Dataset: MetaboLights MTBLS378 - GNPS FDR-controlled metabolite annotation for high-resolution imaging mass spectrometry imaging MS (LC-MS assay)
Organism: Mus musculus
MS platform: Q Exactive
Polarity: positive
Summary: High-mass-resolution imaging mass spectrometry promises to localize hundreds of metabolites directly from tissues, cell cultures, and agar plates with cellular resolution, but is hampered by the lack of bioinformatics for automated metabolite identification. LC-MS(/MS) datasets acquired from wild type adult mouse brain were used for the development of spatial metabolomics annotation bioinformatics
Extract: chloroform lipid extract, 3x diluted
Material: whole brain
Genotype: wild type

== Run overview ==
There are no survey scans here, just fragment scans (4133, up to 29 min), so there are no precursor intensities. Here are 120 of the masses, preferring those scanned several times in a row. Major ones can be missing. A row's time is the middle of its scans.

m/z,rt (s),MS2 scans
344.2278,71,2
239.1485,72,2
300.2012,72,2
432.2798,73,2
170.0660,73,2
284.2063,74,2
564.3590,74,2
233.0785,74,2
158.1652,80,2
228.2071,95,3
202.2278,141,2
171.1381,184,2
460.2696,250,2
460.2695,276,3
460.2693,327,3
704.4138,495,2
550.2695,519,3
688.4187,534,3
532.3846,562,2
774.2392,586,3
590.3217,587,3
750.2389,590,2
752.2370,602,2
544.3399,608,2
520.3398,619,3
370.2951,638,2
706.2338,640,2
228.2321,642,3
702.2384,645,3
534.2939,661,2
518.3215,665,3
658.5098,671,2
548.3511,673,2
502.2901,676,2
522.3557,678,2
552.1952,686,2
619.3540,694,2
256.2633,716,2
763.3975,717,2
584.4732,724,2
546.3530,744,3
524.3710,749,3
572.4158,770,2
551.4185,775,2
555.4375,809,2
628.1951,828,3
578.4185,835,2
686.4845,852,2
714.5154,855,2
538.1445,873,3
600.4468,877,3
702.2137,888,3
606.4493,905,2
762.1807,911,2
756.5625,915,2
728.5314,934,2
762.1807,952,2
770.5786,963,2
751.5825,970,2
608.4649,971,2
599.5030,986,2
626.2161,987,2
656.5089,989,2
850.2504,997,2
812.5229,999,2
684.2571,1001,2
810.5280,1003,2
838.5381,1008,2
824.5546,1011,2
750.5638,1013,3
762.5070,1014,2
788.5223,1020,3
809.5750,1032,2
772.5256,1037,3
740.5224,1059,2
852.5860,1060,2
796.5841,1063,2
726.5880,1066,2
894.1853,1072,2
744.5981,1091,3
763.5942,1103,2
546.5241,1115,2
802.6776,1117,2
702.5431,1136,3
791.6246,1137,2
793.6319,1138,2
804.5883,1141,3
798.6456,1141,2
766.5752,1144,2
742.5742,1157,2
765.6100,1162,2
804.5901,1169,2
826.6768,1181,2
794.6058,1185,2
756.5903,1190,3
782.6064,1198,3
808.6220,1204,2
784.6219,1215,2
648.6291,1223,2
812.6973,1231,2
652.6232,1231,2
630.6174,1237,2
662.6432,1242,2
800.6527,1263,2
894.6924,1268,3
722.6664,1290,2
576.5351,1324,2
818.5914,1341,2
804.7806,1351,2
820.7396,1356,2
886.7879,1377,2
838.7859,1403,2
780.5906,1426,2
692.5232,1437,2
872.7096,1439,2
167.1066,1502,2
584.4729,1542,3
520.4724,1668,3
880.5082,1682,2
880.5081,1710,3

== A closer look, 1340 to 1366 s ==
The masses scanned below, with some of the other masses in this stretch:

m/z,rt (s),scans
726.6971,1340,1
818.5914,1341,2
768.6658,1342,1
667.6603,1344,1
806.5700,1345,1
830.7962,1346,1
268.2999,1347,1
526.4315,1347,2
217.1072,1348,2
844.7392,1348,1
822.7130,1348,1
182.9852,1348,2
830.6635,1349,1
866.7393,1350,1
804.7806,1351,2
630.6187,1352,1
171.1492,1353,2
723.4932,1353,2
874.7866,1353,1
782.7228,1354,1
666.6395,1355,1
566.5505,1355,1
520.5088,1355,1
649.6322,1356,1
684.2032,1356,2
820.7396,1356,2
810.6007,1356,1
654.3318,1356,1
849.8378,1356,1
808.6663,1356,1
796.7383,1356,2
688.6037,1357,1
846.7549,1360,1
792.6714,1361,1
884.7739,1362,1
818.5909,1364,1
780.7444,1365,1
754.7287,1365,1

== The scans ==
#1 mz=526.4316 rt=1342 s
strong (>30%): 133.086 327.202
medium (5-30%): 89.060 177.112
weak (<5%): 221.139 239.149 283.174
C27H60NO8+; most likely C27H56O8 as [M+NH4]+. No structure assigned. Class: Organooxygen compounds.
Peak formulas, by exact mass: 327.202 C14H31O8+

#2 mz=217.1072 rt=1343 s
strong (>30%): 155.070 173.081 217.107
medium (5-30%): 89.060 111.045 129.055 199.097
Ion formula C10H17O5+; adduct and structure open. This scan alone may not settle the call.
Peak formulas, by exact mass: 89.060 C4H9O2+; 111.045 C6H7O2+; 129.055 C6H9O3+ (C4H8O2 lost); 155.070 C8H11O3+ (C2H6O2 lost); 173.081 C8H13O4+ (C2H4O lost); 199.097 C10H15O4+ (H2O lost); 217.107 C10H17O5+ precursor

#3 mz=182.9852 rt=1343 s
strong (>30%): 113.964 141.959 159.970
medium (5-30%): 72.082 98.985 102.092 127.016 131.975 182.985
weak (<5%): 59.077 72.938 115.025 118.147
Likely inorganic or metal-containing ion.

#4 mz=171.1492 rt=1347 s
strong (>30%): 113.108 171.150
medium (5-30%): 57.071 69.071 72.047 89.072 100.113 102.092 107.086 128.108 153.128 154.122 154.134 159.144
C9H19N2O+; most likely C9H18N2O as [M+H]+. No structure assigned.
Peak formulas, by exact mass: 57.071 C4H9+; 69.071 C5H9+; 89.072 C3H9N2O+ (C6H10 lost); 100.113 C6H14N+ (C3H5NO lost); 102.092 C5H12NO+ (C4H7N lost); 107.086 C8H11+; 113.108 C6H13N2+ (C3H6O lost); 154.122 C9H16NO+ (NH3 lost); 171.150 C9H19N2O+ precursor

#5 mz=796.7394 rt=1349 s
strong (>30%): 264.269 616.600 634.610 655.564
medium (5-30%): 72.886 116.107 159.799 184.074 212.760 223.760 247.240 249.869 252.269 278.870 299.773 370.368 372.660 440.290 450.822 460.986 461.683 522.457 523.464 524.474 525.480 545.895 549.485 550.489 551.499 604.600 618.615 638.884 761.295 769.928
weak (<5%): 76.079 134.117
Best ion formula, uncertain: C49H98NO6+.

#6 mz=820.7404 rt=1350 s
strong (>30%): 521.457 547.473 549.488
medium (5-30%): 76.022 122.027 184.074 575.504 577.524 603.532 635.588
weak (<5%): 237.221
triacylglycerol; TG 48:2; C51H94O6; [M+NH4]+. Sum composition; the individual chains are not resolved.
Peak formulas, by exact mass: 237.221 C16H29O+; 521.457 C33H61O4+; 547.473 C35H63O4+; 549.488 C35H65O4+; 575.504 C37H67O4+

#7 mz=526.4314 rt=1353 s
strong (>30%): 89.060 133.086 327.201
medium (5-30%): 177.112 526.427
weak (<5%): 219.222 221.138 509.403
C27H60NO8+; most likely C27H56O8 as [M+NH4]+. No structure assigned.
Peak formulas, by exact mass: 327.201 C14H31O8+; 509.403 C27H57O8+ (NH3 lost); 526.427 C27H60NO8+ precursor

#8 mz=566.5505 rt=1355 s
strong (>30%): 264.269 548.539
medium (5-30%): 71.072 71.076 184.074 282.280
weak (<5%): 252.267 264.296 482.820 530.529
The fragments point to ceramide: Cer 18:1;O2/18:0, C36H71NO3, [M+H]+.
Peak formulas, by exact mass: 264.269 C18H34N+; 282.280 C18H36NO+; 530.529 C36H68NO+ (2 H2O lost); 548.539 C36H70NO2+ (H2O lost)

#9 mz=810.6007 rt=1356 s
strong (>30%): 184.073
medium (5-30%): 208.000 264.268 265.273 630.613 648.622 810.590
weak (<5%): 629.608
Level 3: PC 38:4 | C46H84NO8P | [M+H]+.
Peak formulas, by exact mass: 264.268 C18H34N+

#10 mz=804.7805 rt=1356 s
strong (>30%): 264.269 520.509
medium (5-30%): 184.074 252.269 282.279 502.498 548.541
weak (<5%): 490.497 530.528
C52H102NO4+; most likely C52H101NO4 as [M+H]+. No structure assigned.
Peak formulas, by exact mass: 252.269 C17H34N+; 264.269 C18H34N+; 282.279 C18H36NO+; 490.497 C33H64NO+; 502.498 C34H64NO+; 520.509 C34H66NO2+; 530.528 C36H68NO+; 548.541 C36H70NO2+
Ranked candidates for C52H101NO4 [M+H]+: 0.13 CCCCCCCCCCCCCC=CC(O)C(COC(=O)CCCCCCCCCCCCCCCCC)NC(=O)CCCCCCCCCCCCCCC; 0.04 CCCCCCCCCCCCCC=CC(OC(=O)CCCCCCCCCCCCCCCCC)C(CO)NC(=O)CCCCCCCCCCCCCCC (in silico); 0.83 something else

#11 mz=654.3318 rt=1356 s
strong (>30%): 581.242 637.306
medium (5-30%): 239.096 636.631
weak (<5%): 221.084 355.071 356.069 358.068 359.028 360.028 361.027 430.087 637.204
Tentatively CC(C)(C)c1ccc(OP2(=O)OCC3(CO2)COP(=O)(Oc2ccc(C(C)(C)C)cc2C(C)(C)C)OC3)c(C(C)(C)C)c1 (C33H50O8P2, [M+NH4]+). This scan alone may not settle the call.
Peak formulas, by exact mass: 239.096 C9H21O3P2+; 355.071 C12H21O8P2+; 356.069 C18H15NO5P+; 581.242 C29H43O8P2+ (C4H11N lost); 637.306 C33H51O8P2+ (NH3 lost)
Ranked candidates for C33H50O8P2 [M+NH4]+: 0.55 CC(C)(C)c1ccc(OP2(=O)OCC3(CO2)COP(=O)(Oc2ccc(C(C)(C)C)cc2C(C)(C)C)OC3)c(C(C)(C)C)c1; 0.45 something else

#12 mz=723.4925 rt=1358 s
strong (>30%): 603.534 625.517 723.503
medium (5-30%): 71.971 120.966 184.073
C39H73NaO8P+; most likely C39H73O8P as [M+Na]+. No structure assigned.
Peak formulas, by exact mass: 603.534 C37H72NaO4+; 625.517 C39H70NaO4+ (H3PO4 lost)

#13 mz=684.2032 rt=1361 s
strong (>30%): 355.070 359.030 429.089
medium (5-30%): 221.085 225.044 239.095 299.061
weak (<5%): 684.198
Likely siloxane background ion.

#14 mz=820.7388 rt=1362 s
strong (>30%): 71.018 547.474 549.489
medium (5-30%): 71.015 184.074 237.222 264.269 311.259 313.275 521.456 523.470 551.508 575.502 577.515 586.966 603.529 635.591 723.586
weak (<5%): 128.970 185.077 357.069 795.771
Level 3: TG 48:2 | C51H94O6 | [M+NH4]+.
Peak formulas, by exact mass: 237.222 C16H29O+; 264.269 C18H34N+; 311.259 C19H35O3+; 313.275 C19H37O3+; 521.456 C33H61O4+; 547.474 C35H63O4+; 549.489 C35H65O4+; 575.502 C37H67O4+

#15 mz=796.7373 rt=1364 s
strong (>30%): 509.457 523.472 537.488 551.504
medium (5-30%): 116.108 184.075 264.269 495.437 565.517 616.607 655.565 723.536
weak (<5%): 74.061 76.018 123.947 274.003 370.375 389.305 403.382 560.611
Ion formula C49H98NO6+; adduct and structure open.
Peak formulas, by exact mass: 264.269 C18H34N+; 389.305 C25H41O3+; 509.457 C32H61O4+; 523.472 C33H63O4+; 537.488 C34H65O4+; 551.504 C35H67O4+; 565.517 C36H69O4+

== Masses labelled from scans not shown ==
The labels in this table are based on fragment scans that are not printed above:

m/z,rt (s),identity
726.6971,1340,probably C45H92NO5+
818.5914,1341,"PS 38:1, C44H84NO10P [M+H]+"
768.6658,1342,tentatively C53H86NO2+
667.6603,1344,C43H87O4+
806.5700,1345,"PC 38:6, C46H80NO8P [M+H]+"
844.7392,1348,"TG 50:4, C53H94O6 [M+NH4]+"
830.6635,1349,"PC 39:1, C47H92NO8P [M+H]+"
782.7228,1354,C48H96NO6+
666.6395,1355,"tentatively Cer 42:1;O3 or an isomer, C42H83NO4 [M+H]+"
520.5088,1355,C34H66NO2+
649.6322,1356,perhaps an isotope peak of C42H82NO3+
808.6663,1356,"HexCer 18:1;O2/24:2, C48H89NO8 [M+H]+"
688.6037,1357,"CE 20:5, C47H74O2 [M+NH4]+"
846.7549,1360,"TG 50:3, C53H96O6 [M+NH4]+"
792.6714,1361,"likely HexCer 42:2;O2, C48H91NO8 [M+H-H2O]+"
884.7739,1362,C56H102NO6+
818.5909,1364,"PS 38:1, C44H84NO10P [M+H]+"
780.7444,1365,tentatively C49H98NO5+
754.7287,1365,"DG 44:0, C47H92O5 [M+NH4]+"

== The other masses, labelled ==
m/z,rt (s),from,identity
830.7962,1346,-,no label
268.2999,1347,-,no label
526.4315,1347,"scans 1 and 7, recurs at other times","probably C27H56O8 [M+NH4]+ (perhaps background, or a peak's tail)"
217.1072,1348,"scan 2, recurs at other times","probably C10H17O5+ (perhaps background, or a peak's tail)"
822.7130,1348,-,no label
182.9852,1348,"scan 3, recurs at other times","probably an inorganic or metal-containing ion (perhaps background, or a peak's tail)"
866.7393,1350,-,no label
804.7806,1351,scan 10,probably C52H101NO4 [M+H]+
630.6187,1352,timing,probably [M+H-2H2O]+ of the molecule that gives 666.6395 (tentatively Cer 42:1;O3 or an isomer)
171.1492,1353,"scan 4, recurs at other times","probably C9H18N2O [M+H]+ (perhaps background, or a peak's tail)"
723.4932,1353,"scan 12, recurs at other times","probably C39H73O8P [M+Na]+ (perhaps background, or a peak's tail)"
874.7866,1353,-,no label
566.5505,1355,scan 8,"Cer 18:1;O2/18:0, C36H71NO3 [M+H]+"
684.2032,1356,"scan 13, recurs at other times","probably a siloxane background ion (perhaps background, or a peak's tail)"
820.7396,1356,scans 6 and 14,"TG 48:2, C51H94O6 [M+NH4]+"
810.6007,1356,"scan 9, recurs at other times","PC 38:4, C46H84NO8P [M+H]+ (perhaps background, or a peak's tail)"
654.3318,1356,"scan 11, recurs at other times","tentatively CC(C)(C)c1ccc(OP2(=O)OCC3(CO2)COP(=O)(Oc2ccc(C(C)(C)C)cc2C(C)(C)C)OC3)c(C(C)(C)C)c1, C33H50O8P2 [M+NH4]+, usually a lab contaminant (perhaps background, or a peak's tail)"
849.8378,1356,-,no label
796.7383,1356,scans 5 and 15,tentatively C49H98NO6+

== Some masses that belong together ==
- At 1355 s, 2 masses probably come from one molecule, tentatively Cer 42:1;O3 or an isomer (C42H83NO4): 666.6395 [M+H]+ and 630.6187 [M+H-2H2O]+.